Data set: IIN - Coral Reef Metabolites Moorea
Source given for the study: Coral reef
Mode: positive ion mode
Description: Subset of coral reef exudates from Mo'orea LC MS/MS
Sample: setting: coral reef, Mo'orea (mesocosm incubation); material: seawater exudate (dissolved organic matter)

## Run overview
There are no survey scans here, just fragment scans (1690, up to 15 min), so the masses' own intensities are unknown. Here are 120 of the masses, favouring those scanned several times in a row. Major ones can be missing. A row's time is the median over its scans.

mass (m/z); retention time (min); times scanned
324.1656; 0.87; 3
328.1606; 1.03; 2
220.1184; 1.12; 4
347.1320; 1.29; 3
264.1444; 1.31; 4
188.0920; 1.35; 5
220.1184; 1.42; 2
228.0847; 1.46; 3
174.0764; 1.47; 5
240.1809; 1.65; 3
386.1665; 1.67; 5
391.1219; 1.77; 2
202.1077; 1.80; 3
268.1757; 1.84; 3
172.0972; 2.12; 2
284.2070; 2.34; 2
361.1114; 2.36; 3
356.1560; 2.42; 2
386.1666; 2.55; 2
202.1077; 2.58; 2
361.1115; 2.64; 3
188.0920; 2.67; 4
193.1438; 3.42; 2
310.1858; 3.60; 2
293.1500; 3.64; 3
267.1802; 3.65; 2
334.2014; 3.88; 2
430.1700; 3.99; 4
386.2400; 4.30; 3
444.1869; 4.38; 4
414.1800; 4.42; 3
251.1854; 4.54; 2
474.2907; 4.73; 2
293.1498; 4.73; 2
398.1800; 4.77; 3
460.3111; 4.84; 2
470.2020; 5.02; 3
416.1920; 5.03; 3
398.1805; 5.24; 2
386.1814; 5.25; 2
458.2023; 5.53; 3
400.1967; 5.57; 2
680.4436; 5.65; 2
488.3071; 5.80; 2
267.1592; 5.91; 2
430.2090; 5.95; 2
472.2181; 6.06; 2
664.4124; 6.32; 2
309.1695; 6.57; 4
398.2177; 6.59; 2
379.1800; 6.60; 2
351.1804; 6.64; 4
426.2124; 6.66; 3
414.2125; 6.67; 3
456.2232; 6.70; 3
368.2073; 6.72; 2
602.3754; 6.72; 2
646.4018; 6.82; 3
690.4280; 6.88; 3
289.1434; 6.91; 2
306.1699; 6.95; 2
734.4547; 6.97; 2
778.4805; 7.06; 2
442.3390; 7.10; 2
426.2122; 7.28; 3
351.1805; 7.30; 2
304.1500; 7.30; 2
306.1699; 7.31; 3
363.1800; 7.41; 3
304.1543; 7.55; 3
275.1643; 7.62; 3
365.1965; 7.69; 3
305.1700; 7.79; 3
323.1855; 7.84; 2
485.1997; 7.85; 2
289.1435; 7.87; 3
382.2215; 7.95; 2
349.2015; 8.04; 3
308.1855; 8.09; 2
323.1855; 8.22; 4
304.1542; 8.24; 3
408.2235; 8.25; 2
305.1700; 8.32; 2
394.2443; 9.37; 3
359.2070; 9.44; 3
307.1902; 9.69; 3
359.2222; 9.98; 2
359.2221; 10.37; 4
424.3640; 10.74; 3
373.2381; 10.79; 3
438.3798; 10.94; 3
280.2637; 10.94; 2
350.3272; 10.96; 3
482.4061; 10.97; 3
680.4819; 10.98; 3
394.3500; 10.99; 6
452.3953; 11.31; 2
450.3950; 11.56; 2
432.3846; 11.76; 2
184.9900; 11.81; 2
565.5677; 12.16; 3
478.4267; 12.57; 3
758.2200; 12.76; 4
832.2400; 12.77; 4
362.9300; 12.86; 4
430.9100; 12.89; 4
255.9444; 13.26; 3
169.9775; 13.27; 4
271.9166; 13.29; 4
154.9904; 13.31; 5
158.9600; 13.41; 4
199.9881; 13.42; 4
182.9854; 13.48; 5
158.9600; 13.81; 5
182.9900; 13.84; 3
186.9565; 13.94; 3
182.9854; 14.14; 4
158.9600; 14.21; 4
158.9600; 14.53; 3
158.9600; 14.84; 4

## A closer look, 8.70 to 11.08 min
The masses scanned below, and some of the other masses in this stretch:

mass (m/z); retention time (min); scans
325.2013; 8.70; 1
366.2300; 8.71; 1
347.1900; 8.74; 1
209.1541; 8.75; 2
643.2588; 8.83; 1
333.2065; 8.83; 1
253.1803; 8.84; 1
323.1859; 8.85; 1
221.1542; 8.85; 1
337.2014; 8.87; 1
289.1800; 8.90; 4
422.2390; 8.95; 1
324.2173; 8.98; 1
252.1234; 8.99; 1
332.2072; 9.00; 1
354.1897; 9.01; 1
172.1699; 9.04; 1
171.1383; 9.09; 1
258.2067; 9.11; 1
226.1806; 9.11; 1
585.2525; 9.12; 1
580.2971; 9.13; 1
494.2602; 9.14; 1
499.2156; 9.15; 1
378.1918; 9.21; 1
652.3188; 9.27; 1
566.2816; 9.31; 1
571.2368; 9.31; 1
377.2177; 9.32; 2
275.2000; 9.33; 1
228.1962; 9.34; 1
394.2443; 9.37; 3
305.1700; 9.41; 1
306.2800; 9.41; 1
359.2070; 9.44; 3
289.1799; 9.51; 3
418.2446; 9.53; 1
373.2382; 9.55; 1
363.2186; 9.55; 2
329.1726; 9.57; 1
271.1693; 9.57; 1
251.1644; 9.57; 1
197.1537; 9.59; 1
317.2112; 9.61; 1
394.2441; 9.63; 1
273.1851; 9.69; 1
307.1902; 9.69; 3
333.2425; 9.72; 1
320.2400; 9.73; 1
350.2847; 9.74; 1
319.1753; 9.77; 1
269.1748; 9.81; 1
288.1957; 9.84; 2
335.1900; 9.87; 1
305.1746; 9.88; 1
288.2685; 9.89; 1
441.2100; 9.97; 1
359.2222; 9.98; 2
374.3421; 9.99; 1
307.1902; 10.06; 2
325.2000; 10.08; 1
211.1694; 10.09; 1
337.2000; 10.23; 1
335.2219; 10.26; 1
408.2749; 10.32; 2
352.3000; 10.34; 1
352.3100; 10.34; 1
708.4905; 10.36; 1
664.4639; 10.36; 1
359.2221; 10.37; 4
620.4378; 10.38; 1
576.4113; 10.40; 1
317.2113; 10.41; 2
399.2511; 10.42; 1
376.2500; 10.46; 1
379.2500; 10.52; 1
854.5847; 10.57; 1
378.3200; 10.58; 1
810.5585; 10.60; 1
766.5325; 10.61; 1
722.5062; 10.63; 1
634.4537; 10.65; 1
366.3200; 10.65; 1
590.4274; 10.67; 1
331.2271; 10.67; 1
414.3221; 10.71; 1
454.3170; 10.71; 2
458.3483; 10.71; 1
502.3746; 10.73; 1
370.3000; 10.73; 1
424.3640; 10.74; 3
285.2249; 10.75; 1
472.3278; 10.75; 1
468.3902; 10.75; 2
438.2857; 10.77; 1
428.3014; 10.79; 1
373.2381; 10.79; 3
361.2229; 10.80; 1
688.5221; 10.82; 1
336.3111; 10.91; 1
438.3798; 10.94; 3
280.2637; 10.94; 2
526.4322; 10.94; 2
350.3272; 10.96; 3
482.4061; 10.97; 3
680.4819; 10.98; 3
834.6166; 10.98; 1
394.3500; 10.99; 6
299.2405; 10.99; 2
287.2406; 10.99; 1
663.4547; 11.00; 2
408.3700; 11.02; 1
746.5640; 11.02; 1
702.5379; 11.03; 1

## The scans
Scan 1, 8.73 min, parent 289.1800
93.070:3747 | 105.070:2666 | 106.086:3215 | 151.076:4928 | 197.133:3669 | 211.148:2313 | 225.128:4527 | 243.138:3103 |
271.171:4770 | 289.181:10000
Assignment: Composition C18H25O3+; not identified further. Estimated probability 1.00.
Annotated peaks: 93.070 C7H9+ (loss of C11H16O3); 105.070 C8H9+ (loss of C10H16O3); 151.076 C9H11O2+ (loss of C9H14O); 197.133 C15H17+ (loss of C3H8O3); 211.148 C16H19+ (loss of C2H6O3); 225.128 C16H17O+; 243.138 C16H19O2+ (loss of C2H6O); 289.181 C18H25O3+ (precursor)

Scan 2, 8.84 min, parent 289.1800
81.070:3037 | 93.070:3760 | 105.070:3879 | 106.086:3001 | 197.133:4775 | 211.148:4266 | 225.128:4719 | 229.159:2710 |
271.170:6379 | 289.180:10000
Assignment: Composition C18H25O3+; not identified further. Estimated probability 0.99.
Annotated peaks: 81.070 C6H9+; 93.070 C7H9+ (loss of C11H16O3); 105.070 C8H9+ (loss of C10H16O3); 197.133 C15H17+ (loss of C3H8O3); 211.148 C16H19+ (loss of C2H6O3); 225.128 C16H17O+; 229.159 C16H21O+ (loss of C2H4O2); 271.170 C18H23O2+ (loss of H2O); 289.180 C18H25O3+ (precursor)

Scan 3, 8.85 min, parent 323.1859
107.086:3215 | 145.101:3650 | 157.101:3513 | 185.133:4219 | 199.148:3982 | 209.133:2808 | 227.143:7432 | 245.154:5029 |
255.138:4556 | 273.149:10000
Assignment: Ion C18H27O5+, likely [M+H]+ of C18H26O5; structure open. Estimated probability 0.88.
Annotated peaks: 107.086 C8H11+; 145.101 C11H13+ (loss of C7H14O5); 157.101 C12H13+ (loss of C6H14O5); 185.133 C14H17+ (loss of C4H10O5); 199.148 C15H19+ (loss of C3H8O5); 209.133 C16H17+; 227.143 C16H19O+; 245.154 C16H21O2+ (loss of C2H6O3); 255.138 C17H19O2+; 273.149 C17H21O3+

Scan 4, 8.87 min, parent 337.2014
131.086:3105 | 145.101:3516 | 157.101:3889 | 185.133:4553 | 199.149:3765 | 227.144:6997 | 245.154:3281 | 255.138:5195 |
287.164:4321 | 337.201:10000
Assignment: Ion C19H29O5+, likely [M+H]+ of C19H28O5; structure open. Estimated probability 0.85.
Annotated peaks: 131.086 C10H11+; 145.101 C11H13+ (loss of C8H16O5); 157.101 C12H13+ (loss of C7H16O5); 185.133 C14H17+ (loss of C5H12O5); 199.149 C15H19+ (loss of C4H10O5); 227.144 C16H19O+; 245.154 C16H21O2+ (loss of C3H8O3); 255.138 C17H19O2+; 287.164 C18H23O3+; 337.201 C19H29O5+ (precursor)

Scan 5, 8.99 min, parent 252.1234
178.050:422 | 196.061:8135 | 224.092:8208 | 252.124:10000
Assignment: [M+H]+ of C13H17NO4, probably CCOC(=O)c1cc(C(=O)OCC)c(C)nc1C. Estimated probability 0.73. Likely class: Pyridines and derivatives.
Annotated peaks: 178.050 C9H8NO3+ (loss of C4H10O); 196.061 C9H10NO4+ (loss of C4H8); 224.092 C11H14NO4+ (loss of C2H4); 252.124 C13H18NO4+ (precursor)
Ranked candidates for C13H17NO4 [M+H]+: CCOC(=O)c1cc(C(=O)OCC)c(C)nc1C (0.73); diethyl 2-ethylpyridine-3,5-dicarboxylate, CCOC(=O)c1cnc(CC)c(C(=O)OCC)c1 (0.08); none of these (0.19)

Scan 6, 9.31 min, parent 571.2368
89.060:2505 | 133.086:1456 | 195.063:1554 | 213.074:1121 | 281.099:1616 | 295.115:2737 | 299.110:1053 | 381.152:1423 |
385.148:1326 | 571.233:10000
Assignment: Ranked ion formulas (unconfirmed): C25H40NaO13+, score 0.57. If right, neutral C25H40O13, [M+Na]+. Under C25H40NaO13+: assigned ions: 385.148 C16H26NaO9+, 381.152 C17H26NaO8+, 299.110 C12H20NaO7+, 295.115 C13H20NaO6+, 281.099 C12H18NaO6+, 213.074 C8H14NaO5+, 195.063 C8H12NaO4+, 133.086 C6H13O3+, 89.060 C4H9O2+.

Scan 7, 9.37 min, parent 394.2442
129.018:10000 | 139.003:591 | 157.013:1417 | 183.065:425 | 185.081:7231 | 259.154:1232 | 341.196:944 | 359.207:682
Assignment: Ion C18H36NO8+, likely [M+NH4]+ of C18H32O8; structure open. Estimated probability 1.00. Likely class: Carboxylic acids and derivatives.
Annotated peaks: 129.018 C5H5O4+; 157.013 C6H5O5+; 183.065 C9H11O4+; 185.081 C9H13O4+; 259.154 C13H23O5+ (loss of C5H13NO3); 341.196 C18H29O6+ (loss of 2 H2O + NH3); 359.207 C18H31O7+ (loss of H2O + NH3)

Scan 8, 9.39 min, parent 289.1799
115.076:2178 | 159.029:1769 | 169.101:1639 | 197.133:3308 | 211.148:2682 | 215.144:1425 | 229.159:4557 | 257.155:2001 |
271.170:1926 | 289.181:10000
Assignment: Composition C18H25O3+; not identified further. Estimated probability 1.00.
Annotated peaks: 115.076 C6H11O2+ (loss of C12H14O); 169.101 C13H13+ (loss of C5H12O3); 197.133 C15H17+ (loss of C3H8O3); 211.148 C16H19+ (loss of C2H6O3); 215.144 C15H19O+ (loss of C3H6O2); 229.159 C16H21O+ (loss of C2H4O2); 257.155 C17H21O2+ (loss of CH4O); 271.170 C18H23O2+ (loss of H2O); 289.181 C18H25O3+ (precursor)

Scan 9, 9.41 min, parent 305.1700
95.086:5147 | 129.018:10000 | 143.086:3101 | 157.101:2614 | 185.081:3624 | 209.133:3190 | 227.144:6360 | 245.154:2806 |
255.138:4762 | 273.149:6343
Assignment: Fragments with one fitting formula: 157.101 C12H13+, 143.086 C11H11+, 129.018 C5H5O4+, 95.086 C7H11+.

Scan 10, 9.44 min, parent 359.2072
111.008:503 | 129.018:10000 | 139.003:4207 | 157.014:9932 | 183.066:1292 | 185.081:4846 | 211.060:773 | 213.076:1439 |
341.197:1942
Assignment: Comes out with scan 7, and the two masses fit one molecule, C18H32O8, as [M+NH4]+ there and [M+H-H2O]+ here. That would make the ion C18H31O7+.
Annotated peaks: 111.008 C5H3O3+; 129.018 C5H5O4+; 157.014 C6H5O5+; 183.066 C9H11O4+ (loss of C9H20O3); 185.081 C9H13O4+ (loss of C9H18O3); 213.076 C10H13O5+ (loss of C8H18O2); 341.197 C18H29O6+ (loss of H2O)

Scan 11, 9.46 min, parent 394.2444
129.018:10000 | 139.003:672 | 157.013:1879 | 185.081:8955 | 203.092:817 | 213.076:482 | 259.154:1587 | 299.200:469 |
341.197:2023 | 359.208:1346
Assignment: Ion C18H36NO8+, likely [M+NH4]+ of C18H32O8; structure open. Estimated probability 1.00. Likely class: Carboxylic acids and derivatives.
Annotated peaks: 129.018 C5H5O4+; 157.013 C6H5O5+; 185.081 C9H13O4+; 203.092 C9H15O5+ (loss of C9H21NO3); 213.076 C10H13O5+; 259.154 C13H23O5+ (loss of C5H13NO3); 341.197 C18H29O6+ (loss of 2 H2O + NH3); 359.208 C18H31O7+ (loss of H2O + NH3)

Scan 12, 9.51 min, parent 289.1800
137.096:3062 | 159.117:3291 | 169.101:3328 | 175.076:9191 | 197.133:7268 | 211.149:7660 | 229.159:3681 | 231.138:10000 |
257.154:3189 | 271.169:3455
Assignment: Composition C18H25O3+; not identified further. Estimated probability 1.00.
Annotated peaks: 137.096 C9H13O+ (loss of C9H12O2); 159.117 C12H15+ (loss of C6H10O3); 169.101 C13H13+ (loss of C5H12O3); 175.076 C11H11O2+ (loss of C7H14O); 197.133 C15H17+ (loss of C3H8O3); 211.149 C16H19+ (loss of C2H6O3); 229.159 C16H21O+ (loss of C2H4O2); 231.138 C15H19O2+ (loss of C3H6O); 257.154 C17H21O2+ (loss of CH4O); 271.169 C18H23O2+ (loss of H2O)

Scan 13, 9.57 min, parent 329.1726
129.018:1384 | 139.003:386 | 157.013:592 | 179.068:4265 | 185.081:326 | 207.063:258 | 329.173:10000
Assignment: Ion C18H26NaO4+, likely [M+Na]+ of C18H26O4; structure open. Estimated probability 0.78.
Annotated peaks: 129.018 C5H5O4+; 179.068 C8H12NaO3+ (loss of C10H14O); 185.081 C9H13O4+ (loss of C9H13Na); 207.063 C9H12NaO4+ (loss of C9H14); 329.173 C18H26NaO4+ (precursor)

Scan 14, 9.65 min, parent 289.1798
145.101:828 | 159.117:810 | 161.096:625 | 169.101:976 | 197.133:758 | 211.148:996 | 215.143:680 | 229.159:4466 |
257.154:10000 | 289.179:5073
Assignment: Composition C18H25O3+; not identified further. Estimated probability 1.00.
Annotated peaks: 145.101 C11H13+ (loss of C7H12O3); 159.117 C12H15+ (loss of C6H10O3); 161.096 C11H13O+ (loss of C7H12O2); 169.101 C13H13+ (loss of C5H12O3); 197.133 C15H17+ (loss of C3H8O3); 211.148 C16H19+ (loss of C2H6O3); 215.143 C15H19O+ (loss of C3H6O2); 229.159 C16H21O+ (loss of C2H4O2); 257.154 C17H21O2+ (loss of CH4O); 289.179 C18H25O3+ (precursor)

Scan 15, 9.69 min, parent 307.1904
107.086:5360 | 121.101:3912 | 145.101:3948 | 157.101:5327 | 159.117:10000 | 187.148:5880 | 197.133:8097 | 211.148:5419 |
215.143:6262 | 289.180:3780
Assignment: Composition C18H27O4+; not identified further. Estimated probability 0.91.
Annotated peaks: 107.086 C8H11+; 121.101 C9H13+ (loss of C9H14O4); 145.101 C11H13+ (loss of C7H14O4); 157.101 C12H13+ (loss of C6H14O4); 159.117 C12H15+ (loss of C6H12O4); 187.148 C14H19+ (loss of C4H8O4); 197.133 C15H17+; 211.148 C16H19+; 215.143 C15H19O+ (loss of C3H8O3); 289.180 C18H25O3+ (loss of H2O)

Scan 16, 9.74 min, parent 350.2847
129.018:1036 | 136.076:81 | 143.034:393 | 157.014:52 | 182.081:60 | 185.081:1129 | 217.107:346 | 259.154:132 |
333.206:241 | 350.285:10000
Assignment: Fragments with one fitting formula: 143.034 C6H7O4+, 136.076 C8H10NO+, 129.018 C5H5O4+.

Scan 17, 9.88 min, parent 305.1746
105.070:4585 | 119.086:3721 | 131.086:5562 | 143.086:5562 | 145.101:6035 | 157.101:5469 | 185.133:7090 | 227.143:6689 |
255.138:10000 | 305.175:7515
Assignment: Composition C18H25O4+; not identified further. Estimated probability 0.99.
Annotated peaks: 105.070 C8H9+; 119.086 C9H11+ (loss of C9H14O4); 131.086 C10H11+ (loss of C8H14O4); 143.086 C11H11+ (loss of C7H14O4); 145.101 C11H13+ (loss of C7H12O4); 157.101 C12H13+ (loss of C6H12O4); 185.133 C14H17+ (loss of C4H8O4); 227.143 C16H19O+ (loss of C2H6O3); 255.138 C17H19O2+; 305.175 C18H25O4+ (precursor)

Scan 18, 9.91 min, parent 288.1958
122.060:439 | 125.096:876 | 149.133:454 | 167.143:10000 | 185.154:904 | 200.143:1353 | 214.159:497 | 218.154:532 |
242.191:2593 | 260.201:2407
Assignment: Composition C18H26NO2+; not identified further. Estimated probability 0.99.
Annotated peaks: 122.060 C7H8NO+ (loss of C11H18O); 125.096 C8H13O+ (loss of C10H13NO); 149.133 C11H17+ (loss of C7H9NO2); 167.143 C11H19O+ (loss of C7H7NO); 185.154 C11H21O2+ (loss of C7H5N); 200.143 C14H18N+ (loss of C4H8O2); 214.159 C15H20N+ (loss of C3H6O2); 218.154 C14H20NO+ (loss of C4H6O); 242.191 C17H24N+ (loss of CH2O2); 260.201 C17H26NO+ (loss of CO)

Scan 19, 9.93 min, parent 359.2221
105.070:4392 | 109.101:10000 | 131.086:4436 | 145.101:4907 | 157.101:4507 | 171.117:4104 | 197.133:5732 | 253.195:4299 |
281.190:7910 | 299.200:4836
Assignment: Composition C22H31O4+; not identified further. Estimated probability 0.94.
Annotated peaks: 105.070 C8H9+; 109.101 C8H13+; 131.086 C10H11+; 145.101 C11H13+; 157.101 C12H13+; 171.117 C13H15+ (loss of C9H16O4); 197.133 C15H17+ (loss of C7H14O4); 253.195 C19H25+ (loss of C3H6O4); 281.190 C20H25O+ (loss of C2H6O3); 299.200 C20H27O2+ (loss of C2H4O2)

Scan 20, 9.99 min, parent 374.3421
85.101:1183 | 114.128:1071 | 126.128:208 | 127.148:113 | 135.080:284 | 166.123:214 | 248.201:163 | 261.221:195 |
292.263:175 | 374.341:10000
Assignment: Ion C25H44NO+, likely [M+H]+ of C25H43NO; structure open. Estimated probability 0.94. Likely class: Benzene and substituted derivatives.
Annotated peaks: 85.101 C6H13+; 114.128 C7H16N+; 126.128 C8H16N+; 127.148 C9H19+; 135.080 C9H11O+; 166.123 C10H16NO+; 248.201 C16H26NO+ (loss of C9H18); 261.221 C18H29O+ (loss of C7H15N); 292.263 C19H34NO+ (loss of C6H10); 374.341 C25H44NO+ (precursor)

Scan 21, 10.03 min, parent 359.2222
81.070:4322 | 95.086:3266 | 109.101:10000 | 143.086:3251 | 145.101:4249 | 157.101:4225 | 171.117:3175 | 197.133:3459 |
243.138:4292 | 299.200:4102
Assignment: Composition C22H31O4+; not identified further. Estimated probability 1.00.
Annotated peaks: 81.070 C6H9+; 95.086 C7H11+; 109.101 C8H13+; 143.086 C11H11+; 145.101 C11H13+; 157.101 C12H13+; 171.117 C13H15+ (loss of C9H16O4); 197.133 C15H17+ (loss of C7H14O4); 243.138 C16H19O2+ (loss of C6H12O2); 299.200 C20H27O2+ (loss of C2H4O2)

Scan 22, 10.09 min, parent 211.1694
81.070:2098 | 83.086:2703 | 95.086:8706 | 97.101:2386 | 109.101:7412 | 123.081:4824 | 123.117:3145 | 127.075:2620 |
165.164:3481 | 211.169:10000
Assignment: Ion C13H23O2+, likely [M+H]+ of C13H22O2; structure open. Estimated probability 0.99.
Annotated peaks: 81.070 C6H9+ (loss of C7H14O2); 83.086 C6H11+ (loss of C7H12O2); 95.086 C7H11+ (loss of C6H12O2); 97.101 C7H13+ (loss of C6H10O2); 109.101 C8H13+ (loss of C5H10O2); 123.081 C8H11O+ (loss of C5H12O); 123.117 C9H15+ (loss of C4H8O2); 127.075 C7H11O2+ (loss of C6H12); 165.164 C12H21+ (loss of CH2O2); 211.169 C13H23O2+ (precursor)

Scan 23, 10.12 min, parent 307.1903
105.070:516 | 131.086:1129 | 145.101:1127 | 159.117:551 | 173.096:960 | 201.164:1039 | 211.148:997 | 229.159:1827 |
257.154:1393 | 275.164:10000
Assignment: Ion C18H27O4+, likely [M+H]+ of C18H26O4; structure open. Estimated probability 0.90.
Annotated peaks: 105.070 C8H9+; 131.086 C10H11+ (loss of C8H16O4); 145.101 C11H13+ (loss of C7H14O4); 159.117 C12H15+ (loss of C6H12O4); 173.096 C12H13O+ (loss of C6H14O3); 201.164 C15H21+ (loss of C3H6O4); 211.148 C16H19+; 229.159 C16H21O+ (loss of C2H6O3); 257.154 C17H21O2+; 275.164 C17H23O3+ (loss of CH4O)

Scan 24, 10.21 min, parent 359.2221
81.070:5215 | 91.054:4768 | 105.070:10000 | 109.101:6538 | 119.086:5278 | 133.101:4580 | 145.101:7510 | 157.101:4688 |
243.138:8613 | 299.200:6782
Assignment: Composition C22H31O4+; not identified further. Estimated probability 1.00.
Annotated peaks: 81.070 C6H9+; 91.054 C7H7+; 105.070 C8H9+; 109.101 C8H13+; 119.086 C9H11+; 133.101 C10H13+; 145.101 C11H13+; 157.101 C12H13+; 243.138 C16H19O2+ (loss of C6H12O2); 299.200 C20H27O2+ (loss of C2H4O2)

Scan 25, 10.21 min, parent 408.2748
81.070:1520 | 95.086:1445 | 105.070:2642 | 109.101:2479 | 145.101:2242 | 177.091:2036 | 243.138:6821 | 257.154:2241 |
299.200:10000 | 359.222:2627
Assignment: Ion C23H38NO5+, likely [M+NH4]+ of C23H34O5; structure open. Estimated probability 1.00.
Annotated peaks: 81.070 C6H9+; 95.086 C7H11+; 105.070 C8H9+; 109.101 C8H13+; 145.101 C11H13+; 177.091 C11H13O2+; 299.200 C20H27O2+; 359.222 C22H31O4+

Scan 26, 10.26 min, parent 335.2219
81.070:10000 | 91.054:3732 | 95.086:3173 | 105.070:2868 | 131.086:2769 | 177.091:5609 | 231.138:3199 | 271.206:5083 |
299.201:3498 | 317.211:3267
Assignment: Ion C20H31O4+, likely [M+H]+ of C20H30O4; structure open. Estimated probability 0.83.
Annotated peaks: 81.070 C6H9+; 91.054 C7H7+; 95.086 C7H11+; 105.070 C8H9+; 131.086 C10H11+; 177.091 C11H13O2+ (loss of C9H18O2); 231.138 C15H19O2+ (loss of C5H12O2); 271.206 C19H27O+ (loss of CH2O2 + H2O); 299.201 C20H27O2+ (loss of 2 H2O); 317.211 C20H29O3+ (loss of H2O)
Ranked candidates for C20H30O4 [M+H]+: CC(C)=CCCC(C)C1C(O)CC(C)=CCC=C2C(=O)OC(O)C21 (0.06); CC1C2=CC(=O)OC2(O)CC2C1CCC1C(C)(C)CCC(O)C21C (0.06); CC(C)=CCCC(C)C1C2=C(C(=O)OC2O)C2CC2C(C)CC1O (0.05); none of these (0.83)

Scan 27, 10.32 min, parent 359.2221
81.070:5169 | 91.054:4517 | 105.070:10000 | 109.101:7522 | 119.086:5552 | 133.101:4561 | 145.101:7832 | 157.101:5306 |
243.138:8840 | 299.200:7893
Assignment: Composition C22H31O4+; not identified further. Estimated probability 1.00.
Annotated peaks: 81.070 C6H9+; 91.054 C7H7+; 105.070 C8H9+; 109.101 C8H13+; 119.086 C9H11+; 133.101 C10H13+; 145.101 C11H13+; 157.101 C12H13+; 243.138 C16H19O2+ (loss of C6H12O2); 299.200 C20H27O2+ (loss of C2H4O2)

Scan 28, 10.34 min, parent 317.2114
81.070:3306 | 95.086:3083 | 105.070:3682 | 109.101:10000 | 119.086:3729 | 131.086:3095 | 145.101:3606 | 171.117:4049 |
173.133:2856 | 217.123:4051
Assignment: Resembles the [M+H-H2O]+ spectrum of a known compound (CC(=CCO)CCC1C(C)(O)CCC2C(C)(C(=O)O)CCCC12C, m/z 321.2424); the precursor differs by -H4. Ion formula C20H29O3+. The scaffold is a hypothesis.
Annotated peaks: 81.070 C6H9+; 95.086 C7H11+; 105.070 C8H9+; 109.101 C8H13+; 119.086 C9H11+ (loss of C11H18O3); 131.086 C10H11+ (loss of C10H18O3); 145.101 C11H13+ (loss of C9H16O3); 171.117 C13H15+ (loss of C7H14O3); 173.133 C13H17+ (loss of C7H12O3); 217.123 C14H17O2+ (loss of C6H12O)

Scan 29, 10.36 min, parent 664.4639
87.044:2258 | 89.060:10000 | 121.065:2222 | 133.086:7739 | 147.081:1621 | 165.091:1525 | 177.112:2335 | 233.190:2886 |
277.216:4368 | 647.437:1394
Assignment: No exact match. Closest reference: Nonoxynol-9, CCCCCCCCCc1ccc(OCCOCCOCCOCCOCCOCCOCCOCCOCCO)cc1 ([M+NH4]+ 634.4525), shifted by +30.0106 (+CH2O). Likely C34H62O11, observed as [M+NH4]+. The link is tentative.
Annotated peaks: 87.044 C4H7O2+; 89.060 C4H9O2+; 121.065 C8H9O+; 133.086 C6H13O3+; 147.081 C10H11O+; 165.091 C10H13O2+; 177.112 C8H17O4+; 277.216 C18H29O2+; 647.437 C34H63O11+ (loss of NH3)

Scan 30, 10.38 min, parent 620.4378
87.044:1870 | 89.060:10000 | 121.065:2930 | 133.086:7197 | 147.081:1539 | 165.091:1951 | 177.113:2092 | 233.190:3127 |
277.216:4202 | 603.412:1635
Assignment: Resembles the [M+NH4]+ spectrum of Nonoxynol-9 (CCCCCCCCCc1ccc(OCCOCCOCCOCCOCCOCCOCCOCCOCCO)cc1, m/z 634.4525); the precursor differs by -CH2. That gives C32H58O10 ([M+NH4]+). Reads as one CH2 fewer (demethylated form or lower homolog). The link is tentative.
Annotated peaks: 87.044 C4H7O2+; 89.060 C4H9O2+; 121.065 C8H9O+; 133.086 C6H13O3+; 147.081 C10H11O+; 165.091 C10H13O2+; 177.113 C8H17O4+; 233.190 C16H25O+; 277.216 C18H29O2+; 603.412 C32H59O10+ (loss of NH3)

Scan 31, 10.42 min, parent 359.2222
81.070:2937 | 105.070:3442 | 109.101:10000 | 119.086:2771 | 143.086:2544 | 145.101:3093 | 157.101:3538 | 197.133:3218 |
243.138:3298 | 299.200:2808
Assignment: Composition C22H31O4+; not identified further. Estimated probability 1.00.
Annotated peaks: 81.070 C6H9+; 105.070 C8H9+; 109.101 C8H13+; 119.086 C9H11+; 143.086 C11H11+; 145.101 C11H13+; 157.101 C12H13+; 197.133 C15H17+ (loss of C7H14O4); 243.138 C16H19O2+ (loss of C6H12O2); 299.200 C20H27O2+ (loss of C2H4O2)

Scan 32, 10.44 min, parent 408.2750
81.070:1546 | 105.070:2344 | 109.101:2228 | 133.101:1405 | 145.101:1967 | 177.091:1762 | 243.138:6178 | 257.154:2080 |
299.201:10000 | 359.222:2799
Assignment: Ion C23H38NO5+, likely [M+NH4]+ of C23H34O5; structure open. Estimated probability 1.00.
Annotated peaks: 81.070 C6H9+; 105.070 C8H9+; 109.101 C8H13+; 133.101 C10H13+; 145.101 C11H13+; 177.091 C11H13O2+; 299.201 C20H27O2+; 359.222 C22H31O4+

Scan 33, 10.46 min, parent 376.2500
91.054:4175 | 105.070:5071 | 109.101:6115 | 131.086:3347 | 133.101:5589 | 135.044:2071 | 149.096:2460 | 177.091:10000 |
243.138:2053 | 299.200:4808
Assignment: Ion C22H34NO4+, likely [M+NH4]+ of C22H30O4; structure open. Estimated probability 0.96.
Annotated peaks: 91.054 C7H7+; 105.070 C8H9+; 109.101 C8H13+; 131.086 C10H11+; 133.101 C10H13+; 135.044 C8H7O2+; 149.096 C10H13O+; 177.091 C11H13O2+ (loss of C11H21NO2); 243.138 C16H19O2+ (loss of C6H15NO2); 299.200 C20H27O2+ (loss of C2H7NO2)

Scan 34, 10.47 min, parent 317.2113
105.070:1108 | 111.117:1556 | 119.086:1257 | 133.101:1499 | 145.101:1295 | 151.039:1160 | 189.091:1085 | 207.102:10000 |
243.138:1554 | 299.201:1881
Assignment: Composition C20H29O3+; not identified further. Estimated probability 1.00.
Annotated peaks: 105.070 C8H9+; 111.117 C8H15+; 119.086 C9H11+ (loss of C11H18O3); 133.101 C10H13+ (loss of C10H16O3); 145.101 C11H13+ (loss of C9H16O3); 151.039 C8H7O3+ (loss of C12H22); 189.091 C12H13O2+ (loss of C8H16O); 207.102 C12H15O3+ (loss of C8H14); 243.138 C16H19O2+ (loss of C4H10O); 299.201 C20H27O2+ (loss of H2O)

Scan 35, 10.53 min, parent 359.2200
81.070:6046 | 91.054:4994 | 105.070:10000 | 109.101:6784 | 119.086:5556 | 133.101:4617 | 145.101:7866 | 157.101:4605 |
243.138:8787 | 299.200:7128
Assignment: Composition C22H31O4+; not identified further. Estimated probability 1.00.
Annotated peaks: 81.070 C6H9+; 91.054 C7H7+; 105.070 C8H9+; 109.101 C8H13+; 119.086 C9H11+; 133.101 C10H13+; 145.101 C11H13+; 157.101 C12H13+; 243.138 C16H19O2+ (loss of C6H12O2); 299.200 C20H27O2+ (loss of C2H4O2)

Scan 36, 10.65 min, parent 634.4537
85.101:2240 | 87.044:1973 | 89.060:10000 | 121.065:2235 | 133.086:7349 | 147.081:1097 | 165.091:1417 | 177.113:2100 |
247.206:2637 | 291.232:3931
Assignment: [M+NH4]+ of Nonoxynol-9 (C33H60O10); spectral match. CCCCCCCCCc1ccc(OCCOCCOCCOCCOCCOCCOCCOCCOCCO)cc1 Regioisomers cannot be ruled out by MS2. (Benzenoids > Phenol ethers).
Annotated peaks: 85.101 C6H13+ from *CCCCCC; 87.044 C4H7O2+; 89.060 C4H9O2+ from *CCOCCO; 121.065 C8H9O+; 133.086 C6H13O3+ from *CCOCCOCCO; 147.081 C10H11O+; 165.091 C10H13O2+; 177.113 C8H17O4+ from *CCOCCOCCOCCO; 247.206 C17H27O+ from *CCOc1ccc(CCCCCCCCC)cc1; 291.232 C19H31O2+ from *CCOCCOc1ccc(CCCCCCCCC)cc1

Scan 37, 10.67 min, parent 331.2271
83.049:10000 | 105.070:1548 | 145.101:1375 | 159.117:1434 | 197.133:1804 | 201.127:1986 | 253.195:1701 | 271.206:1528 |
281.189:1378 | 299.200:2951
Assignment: Composition C21H31O3+; not identified further. Estimated probability 1.00.
Annotated peaks: 83.049 C5H7O+; 105.070 C8H9+; 145.101 C11H13+ (loss of C10H18O3); 159.117 C12H15+ (loss of C9H16O3); 197.133 C15H17+ (loss of C6H14O3); 201.127 C14H17O+ (loss of C7H14O2); 253.195 C19H25+ (loss of C2H6O3); 271.206 C19H27O+ (loss of C2H4O2); 299.200 C20H27O2+ (loss of CH4O)

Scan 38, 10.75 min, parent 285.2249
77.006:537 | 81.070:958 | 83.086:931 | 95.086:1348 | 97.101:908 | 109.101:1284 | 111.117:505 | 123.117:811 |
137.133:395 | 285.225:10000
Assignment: Ion C17H33OS+, likely [M+H]+ of C17H32OS; structure open. Estimated probability 0.91.
Annotated peaks: 77.006 C2H5OS+; 81.070 C6H9+; 83.086 C6H11+; 95.086 C7H11+ (loss of C10H22OS); 97.101 C7H13+ (loss of C10H20OS); 109.101 C8H13+ (loss of C9H20OS); 111.117 C8H15+ (loss of C9H18OS); 123.117 C9H15+ (loss of C8H18OS); 137.133 C10H17+ (loss of C7H16OS); 285.225 C17H33OS+ (precursor)

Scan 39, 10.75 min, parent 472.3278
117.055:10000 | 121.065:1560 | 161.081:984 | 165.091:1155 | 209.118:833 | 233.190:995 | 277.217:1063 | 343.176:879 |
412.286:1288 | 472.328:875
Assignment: Ion C25H46NO7+, likely [M+NH4]+ of C25H42O7; structure open. Estimated probability 0.96. Likely class: Benzene and substituted derivatives.
Annotated peaks: 117.055 C5H9O3+; 121.065 C8H9O+; 161.081 C7H13O4+; 165.091 C10H13O2+; 209.118 C12H17O3+; 233.190 C16H25O+; 277.217 C18H29O2+ (loss of C7H17NO5); 343.176 C17H27O7+ (loss of C8H19N); 472.328 C25H46NO7+ (precursor)
Ranked candidates for C25H42O7 [M+NH4]+: COC(=O)COCCOCCOCCOCCOc1ccc(C(C)(C)CC(C)(C)C)cc1 (in silico) (0.21); CCCCCCCCc1ccc(OCCOCCOCCOCCOCC(=O)OC)cc1 (0.04); none of these (0.75)

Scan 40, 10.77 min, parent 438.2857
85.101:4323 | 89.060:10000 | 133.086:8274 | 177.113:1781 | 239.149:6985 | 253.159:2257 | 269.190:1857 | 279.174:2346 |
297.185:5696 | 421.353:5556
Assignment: Ion C24H40NO6+, likely [M+NH4]+ of C24H36O6; structure open. Estimated probability 0.99.
Annotated peaks: 85.101 C6H13+; 239.149 C10H23O6+ (loss of C14H17N)

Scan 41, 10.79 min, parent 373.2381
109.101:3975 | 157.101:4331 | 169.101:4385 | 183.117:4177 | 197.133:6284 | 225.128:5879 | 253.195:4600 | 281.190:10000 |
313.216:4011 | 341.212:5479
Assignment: Composition C23H33O4+; not identified further. Estimated probability 1.00.
Annotated peaks: 109.101 C8H13+; 157.101 C12H13+; 169.101 C13H13+; 183.117 C14H15+ (loss of C9H18O4); 197.133 C15H17+ (loss of C8H16O4); 225.128 C16H17O+ (loss of C7H16O3); 253.195 C19H25+ (loss of C4H8O4); 281.190 C20H25O+ (loss of C3H8O3); 313.216 C21H29O2+ (loss of C2H4O2); 341.212 C22H29O3+ (loss of CH4O)

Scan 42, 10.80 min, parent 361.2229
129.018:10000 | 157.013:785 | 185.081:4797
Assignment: Level 2: Tributyl citrate | C18H32O7 | [M+H]+ | CCCCOC(=O)CC(O)(CC(=O)OCCCC)C(=O)OCCCC Isomers are not excluded. (Organic acids and derivatives / Carboxylic acids and derivatives).
Annotated peaks: 129.018 C5H5O4+; 157.013 C6H5O5+; 185.081 C9H13O4+ (loss of C9H20O3)

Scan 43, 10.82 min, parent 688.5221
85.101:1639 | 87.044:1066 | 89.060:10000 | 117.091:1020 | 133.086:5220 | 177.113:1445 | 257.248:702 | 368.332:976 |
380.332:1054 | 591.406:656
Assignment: Ion C34H74NO12+, likely [M+NH4]+ of C34H70O12; structure open. Estimated probability 0.96.
Annotated peaks: 85.101 C6H13+; 87.044 C4H7O2+; 89.060 C4H9O2+; 117.091 C6H13O2+; 133.086 C6H13O3+; 177.113 C8H17O4+; 257.248 C16H33O2+; 368.332 C26H42N+
Ranked candidates for C34H70O12 [M+NH4]+: CCCCCCCCCCCCOCCOCCOCCOCCOCCOCCOCCOCCOCCOCCOCCO (0.46); CCCCCCCCCCOCC(C)OCC(C)OCCOCCOCCOCCOCCOCCOCCOCCOCCO (in silico) (0.06); none of these (0.48)

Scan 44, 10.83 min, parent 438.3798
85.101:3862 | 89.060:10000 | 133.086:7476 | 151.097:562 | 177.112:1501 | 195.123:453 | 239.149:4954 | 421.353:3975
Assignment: Ion C23H52NO6+, likely [M+NH4]+ of C23H48O6; structure open. Estimated probability 0.99. Likely class: Organooxygen compounds.
Annotated peaks: 85.101 C6H13+; 151.097 C6H15O4+; 195.123 C8H19O5+; 239.149 C10H23O6+ (loss of C13H29N); 421.353 C23H49O6+ (loss of NH3)

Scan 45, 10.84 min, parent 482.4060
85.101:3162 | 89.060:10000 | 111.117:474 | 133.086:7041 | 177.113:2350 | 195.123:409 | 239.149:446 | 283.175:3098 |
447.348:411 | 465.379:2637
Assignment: Ion C25H56NO7+, likely [M+NH4]+ of C25H52O7; structure open. Estimated probability 0.99.
Annotated peaks: 85.101 C6H13+; 111.117 C8H15+; 195.123 C8H19O5+; 239.149 C10H23O6+; 283.175 C12H27O7+ (loss of C13H29N); 465.379 C25H53O7+ (loss of NH3)

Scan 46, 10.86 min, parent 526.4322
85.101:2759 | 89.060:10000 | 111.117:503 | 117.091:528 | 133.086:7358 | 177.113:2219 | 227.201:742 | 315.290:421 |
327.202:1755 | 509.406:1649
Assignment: Ion C27H60NO8+, likely [M+NH4]+ of C27H56O8; structure open. Estimated probability 0.96. Likely class: Organooxygen compounds.
Annotated peaks: 85.101 C6H13+; 111.117 C8H15+; 117.091 C6H13O2+; 227.201 C14H27O2+; 327.202 C14H31O8+ (loss of C13H29N); 509.406 C27H57O8+ (loss of NH3)
Ranked candidates for C27H56O8 [M+NH4]+: CCCCCCCCCCCCCOCCOCCOCCOCCOCCOCCOCCO (0.19); CCCCCCCCCCCC(C)OCCOCCOCCOCCOCCOCCOCCO (in silico) (0.10); none of these (0.71)

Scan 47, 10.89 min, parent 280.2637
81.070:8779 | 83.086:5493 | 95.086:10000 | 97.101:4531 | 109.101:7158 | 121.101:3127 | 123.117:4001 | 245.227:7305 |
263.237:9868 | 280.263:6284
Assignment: Composition C18H34NO+; not identified further. Estimated probability 0.99. Likely class: Fatty Acyls.
Annotated peaks: 81.070 C6H9+ (loss of C12H25NO); 83.086 C6H11+ (loss of C12H23NO); 95.086 C7H11+ (loss of C11H23NO); 97.101 C7H13+ (loss of C11H21NO); 109.101 C8H13+ (loss of C10H21NO); 121.101 C9H13+ (loss of C9H21NO); 123.117 C9H15+ (loss of C9H19NO); 245.227 C18H29+ (loss of H2O + NH3); 263.237 C18H31O+ (loss of NH3); 280.263 C18H34NO+ (precursor)

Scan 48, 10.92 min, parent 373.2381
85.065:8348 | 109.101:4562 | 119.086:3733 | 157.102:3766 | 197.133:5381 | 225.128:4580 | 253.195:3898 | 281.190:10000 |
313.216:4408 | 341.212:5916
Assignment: Composition C23H33O4+; not identified further. Estimated probability 1.00.
Annotated peaks: 85.065 C5H9O+; 109.101 C8H13+; 119.086 C9H11+; 157.102 C12H13+; 197.133 C15H17+ (loss of C8H16O4); 225.128 C16H17O+ (loss of C7H16O3); 253.195 C19H25+ (loss of C4H8O4); 281.190 C20H25O+ (loss of C3H8O3); 313.216 C21H29O2+ (loss of C2H4O2); 341.212 C22H29O3+ (loss of CH4O)

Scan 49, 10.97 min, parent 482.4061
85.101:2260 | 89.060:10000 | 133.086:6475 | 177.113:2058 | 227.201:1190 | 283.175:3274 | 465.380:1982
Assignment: Ion C25H56NO7+, likely [M+NH4]+ of C25H52O7; structure open. Estimated probability 0.98. Likely class: Organooxygen compounds.
Annotated peaks: 85.101 C6H13+; 227.201 C14H27O2+; 283.175 C12H27O7+ (loss of C13H29N); 465.380 C25H53O7+ (loss of NH3)

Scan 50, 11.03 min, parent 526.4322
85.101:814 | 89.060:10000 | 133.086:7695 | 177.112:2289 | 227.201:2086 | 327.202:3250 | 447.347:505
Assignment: Ion C27H60NO8+, likely [M+NH4]+ of C27H56O8; structure open. Estimated probability 0.97.
Annotated peaks: 85.101 C6H13+; 227.201 C14H27O2+; 327.202 C14H31O8+ (loss of C13H29N)
Ranked candidates for C27H56O8 [M+NH4]+: CCCCCCCCCCCCCOCCOCCOCCOCCOCCOCCOCCO (0.19); CCCCCCCCCCCC(C)OCCOCCOCCOCCOCCOCCOCCO (in silico) (0.10); none of these (0.71)

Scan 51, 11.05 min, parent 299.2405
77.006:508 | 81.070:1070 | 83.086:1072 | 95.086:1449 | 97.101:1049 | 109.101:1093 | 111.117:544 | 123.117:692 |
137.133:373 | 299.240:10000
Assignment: Ion C18H35OS+, likely [M+H]+ of C18H34OS; structure open. Estimated probability 0.91.
Annotated peaks: 77.006 C2H5OS+; 81.070 C6H9+; 83.086 C6H11+; 95.086 C7H11+; 97.101 C7H13+; 109.101 C8H13+ (loss of C10H22OS); 111.117 C8H15+ (loss of C10H20OS); 123.117 C9H15+ (loss of C9H20OS); 137.133 C10H17+ (loss of C8H18OS); 299.240 C18H35OS+ (precursor)

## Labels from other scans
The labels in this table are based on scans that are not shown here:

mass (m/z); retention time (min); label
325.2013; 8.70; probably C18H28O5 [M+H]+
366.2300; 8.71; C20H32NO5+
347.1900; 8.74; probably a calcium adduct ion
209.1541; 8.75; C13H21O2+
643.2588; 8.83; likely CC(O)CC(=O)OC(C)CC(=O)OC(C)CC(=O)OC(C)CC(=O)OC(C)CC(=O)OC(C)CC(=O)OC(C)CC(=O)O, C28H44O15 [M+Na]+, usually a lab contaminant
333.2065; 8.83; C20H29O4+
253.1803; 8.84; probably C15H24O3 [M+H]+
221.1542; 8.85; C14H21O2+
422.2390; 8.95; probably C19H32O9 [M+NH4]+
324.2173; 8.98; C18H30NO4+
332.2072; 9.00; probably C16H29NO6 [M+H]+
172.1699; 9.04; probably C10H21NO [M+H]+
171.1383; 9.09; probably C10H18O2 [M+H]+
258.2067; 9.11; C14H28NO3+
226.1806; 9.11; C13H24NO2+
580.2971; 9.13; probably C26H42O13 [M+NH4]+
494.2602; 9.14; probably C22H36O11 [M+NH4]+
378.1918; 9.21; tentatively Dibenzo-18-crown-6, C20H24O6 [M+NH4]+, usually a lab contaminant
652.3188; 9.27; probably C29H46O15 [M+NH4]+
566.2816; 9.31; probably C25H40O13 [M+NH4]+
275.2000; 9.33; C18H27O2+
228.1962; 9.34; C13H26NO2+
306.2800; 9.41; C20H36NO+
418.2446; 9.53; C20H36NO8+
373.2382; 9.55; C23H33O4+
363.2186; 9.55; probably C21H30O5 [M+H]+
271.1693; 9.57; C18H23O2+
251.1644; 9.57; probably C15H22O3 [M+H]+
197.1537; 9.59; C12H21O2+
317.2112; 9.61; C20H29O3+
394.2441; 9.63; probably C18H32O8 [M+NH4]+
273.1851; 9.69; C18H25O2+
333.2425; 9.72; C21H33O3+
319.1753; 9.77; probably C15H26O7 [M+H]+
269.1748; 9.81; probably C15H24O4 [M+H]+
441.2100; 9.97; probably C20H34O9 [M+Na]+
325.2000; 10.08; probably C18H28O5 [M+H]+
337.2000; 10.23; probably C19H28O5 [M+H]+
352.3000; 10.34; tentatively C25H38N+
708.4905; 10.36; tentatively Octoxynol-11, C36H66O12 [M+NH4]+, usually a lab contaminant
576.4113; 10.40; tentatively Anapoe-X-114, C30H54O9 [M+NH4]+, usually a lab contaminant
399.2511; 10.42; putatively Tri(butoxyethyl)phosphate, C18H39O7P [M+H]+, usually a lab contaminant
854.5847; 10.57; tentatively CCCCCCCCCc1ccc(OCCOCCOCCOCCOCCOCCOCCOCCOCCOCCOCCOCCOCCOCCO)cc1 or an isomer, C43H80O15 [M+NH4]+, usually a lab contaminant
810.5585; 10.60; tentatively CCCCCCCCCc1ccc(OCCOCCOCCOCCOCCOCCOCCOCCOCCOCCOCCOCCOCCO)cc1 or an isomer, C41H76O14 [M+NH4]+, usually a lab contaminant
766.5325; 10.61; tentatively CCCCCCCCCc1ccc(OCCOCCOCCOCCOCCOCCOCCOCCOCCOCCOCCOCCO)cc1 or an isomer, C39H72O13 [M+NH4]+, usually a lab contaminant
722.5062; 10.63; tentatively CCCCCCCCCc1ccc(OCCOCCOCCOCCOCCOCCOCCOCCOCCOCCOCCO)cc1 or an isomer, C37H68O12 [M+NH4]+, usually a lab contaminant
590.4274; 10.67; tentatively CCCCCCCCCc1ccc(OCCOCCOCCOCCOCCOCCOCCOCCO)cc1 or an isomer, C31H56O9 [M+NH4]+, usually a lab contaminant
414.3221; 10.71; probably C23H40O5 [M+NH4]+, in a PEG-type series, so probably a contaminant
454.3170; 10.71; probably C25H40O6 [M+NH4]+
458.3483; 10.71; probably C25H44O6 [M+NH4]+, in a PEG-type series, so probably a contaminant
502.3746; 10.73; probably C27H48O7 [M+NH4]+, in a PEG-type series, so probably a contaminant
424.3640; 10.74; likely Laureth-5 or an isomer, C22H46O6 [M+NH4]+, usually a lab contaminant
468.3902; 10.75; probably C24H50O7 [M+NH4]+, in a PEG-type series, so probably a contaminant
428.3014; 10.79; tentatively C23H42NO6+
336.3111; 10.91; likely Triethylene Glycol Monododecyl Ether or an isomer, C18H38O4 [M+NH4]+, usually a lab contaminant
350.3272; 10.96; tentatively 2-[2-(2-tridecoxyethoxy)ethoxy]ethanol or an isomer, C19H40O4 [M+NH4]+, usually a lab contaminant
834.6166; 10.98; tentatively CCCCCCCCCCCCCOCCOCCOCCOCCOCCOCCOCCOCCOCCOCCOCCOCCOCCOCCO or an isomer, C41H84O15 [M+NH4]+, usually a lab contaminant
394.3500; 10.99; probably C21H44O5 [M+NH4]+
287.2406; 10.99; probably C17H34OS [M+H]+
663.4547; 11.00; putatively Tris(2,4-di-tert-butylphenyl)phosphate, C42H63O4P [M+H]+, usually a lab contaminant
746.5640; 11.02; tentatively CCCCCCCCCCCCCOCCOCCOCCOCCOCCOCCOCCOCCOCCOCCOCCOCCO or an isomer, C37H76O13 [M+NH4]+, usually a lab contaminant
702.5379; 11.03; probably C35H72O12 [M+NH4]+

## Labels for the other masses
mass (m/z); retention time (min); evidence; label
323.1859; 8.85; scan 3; probably C18H26O5 [M+H]+
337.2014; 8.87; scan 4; probably C19H28O5 [M+H]+
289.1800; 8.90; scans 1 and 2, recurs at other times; C18H25O3+ (perhaps background, or a peak's tail)
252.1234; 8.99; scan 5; likely CCOC(=O)c1cc(C(=O)OCC)c(C)nc1C, C13H17NO4 [M+H]+
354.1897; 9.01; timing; probably [M+Na]+ of the molecule that gives 332.2072 (C16H29NO6)
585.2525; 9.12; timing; probably [M+Na]+ of the molecule that gives 580.2971 (C26H42O13)
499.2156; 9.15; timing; probably [M+Na]+ of the molecule that gives 494.2602 (C22H36O11)
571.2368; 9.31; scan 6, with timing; probably [M+Na]+ of the molecule that gives 566.2816 (C25H40O13)
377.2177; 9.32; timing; probably [M+H]+ of the molecule that gives 394.2443 (C18H32O8)
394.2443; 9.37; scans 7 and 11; probably C18H32O8 [M+NH4]+
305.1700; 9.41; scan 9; unassigned
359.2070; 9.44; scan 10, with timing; probably [M+H-H2O]+ of the molecule that gives 394.2443 (C18H32O8)
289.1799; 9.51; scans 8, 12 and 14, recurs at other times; C18H25O3+ (perhaps background, or a peak's tail)
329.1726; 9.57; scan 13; probably C18H26O4 [M+Na]+
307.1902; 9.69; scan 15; C18H27O4+
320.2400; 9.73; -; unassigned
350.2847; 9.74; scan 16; unassigned
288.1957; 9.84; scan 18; C18H26NO2+
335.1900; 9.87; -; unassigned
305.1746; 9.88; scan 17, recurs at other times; C18H25O4+ (perhaps background, or a peak's tail)
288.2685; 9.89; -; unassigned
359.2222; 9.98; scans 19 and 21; C22H31O4+
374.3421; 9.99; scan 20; probably C25H43NO [M+H]+
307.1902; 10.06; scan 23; probably C18H26O4 [M+H]+
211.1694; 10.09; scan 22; probably C13H22O2 [M+H]+
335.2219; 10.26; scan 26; probably C20H30O4 [M+H]+
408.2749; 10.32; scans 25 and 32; probably C23H34O5 [M+NH4]+
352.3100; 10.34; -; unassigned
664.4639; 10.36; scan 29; probably C34H62O11 [M+NH4]+, in a PEG-type series, so probably a contaminant
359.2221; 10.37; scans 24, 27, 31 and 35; C22H31O4+
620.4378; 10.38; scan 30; probably C32H58O10 [M+NH4]+, in a PEG-type series, so probably a contaminant
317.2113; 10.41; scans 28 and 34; C20H29O3+
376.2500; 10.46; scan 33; probably C22H30O4 [M+NH4]+
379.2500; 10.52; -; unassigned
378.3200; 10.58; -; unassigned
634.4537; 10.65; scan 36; putatively Nonoxynol-9, C33H60O10 [M+NH4]+, usually a lab contaminant
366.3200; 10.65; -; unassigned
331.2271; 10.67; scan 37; C21H31O3+
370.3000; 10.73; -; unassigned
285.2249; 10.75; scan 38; probably C17H32OS [M+H]+
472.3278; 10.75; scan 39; probably C25H42O7 [M+NH4]+
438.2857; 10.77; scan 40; probably C24H36O6 [M+NH4]+
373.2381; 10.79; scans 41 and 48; C23H33O4+
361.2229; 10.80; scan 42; putatively Tributyl citrate, C18H32O7 [M+H]+, usually a lab contaminant
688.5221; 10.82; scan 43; probably C34H70O12 [M+NH4]+, in a PEG-type series, so probably a contaminant
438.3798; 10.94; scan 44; probably C23H48O6 [M+NH4]+
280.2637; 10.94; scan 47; C18H34NO+
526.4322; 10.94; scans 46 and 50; probably C27H56O8 [M+NH4]+
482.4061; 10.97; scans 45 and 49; probably C25H52O7 [M+NH4]+
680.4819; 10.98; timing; probably [M+NH4]+ of the molecule that gives 663.4547 (putatively Tris(2,4-di-tert-butylphenyl)phosphate), usually a lab contaminant
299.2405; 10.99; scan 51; probably C18H34OS [M+H]+
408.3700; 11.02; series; probably a PEG-type polymer or detergent, in a series with steps of C2H4O

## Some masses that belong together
- At 9.00 min, 2 masses probably come from one molecule, C16H29NO6: 332.2072 [M+H]+ and 354.1897 [M+Na]+.
- At 9.13 min, 2 masses probably come from one molecule, C26H42O13: 580.2971 [M+NH4]+ and 585.2525 [M+Na]+.
- At 9.14 min, 2 masses probably come from one molecule, C22H36O11: 494.2602 [M+NH4]+ and 499.2156 [M+Na]+.
- At 9.31 min, 2 masses probably come from one molecule, C25H40O13: 566.2816 [M+NH4]+ and 571.2368 [M+Na]+.
- At 9.37 min, 3 masses probably come from one molecule, C18H32O8: 394.2443 [M+NH4]+, 377.2177 [M+H]+ and 359.2070 [M+H-H2O]+.
- At 11.00 min, 2 masses probably come from one molecule, putatively Tris(2,4-di-tert-butylphenyl)phosphate (C42H63O4P), usually a lab contaminant: 663.4547 [M+H]+ and 680.4819 [M+NH4]+.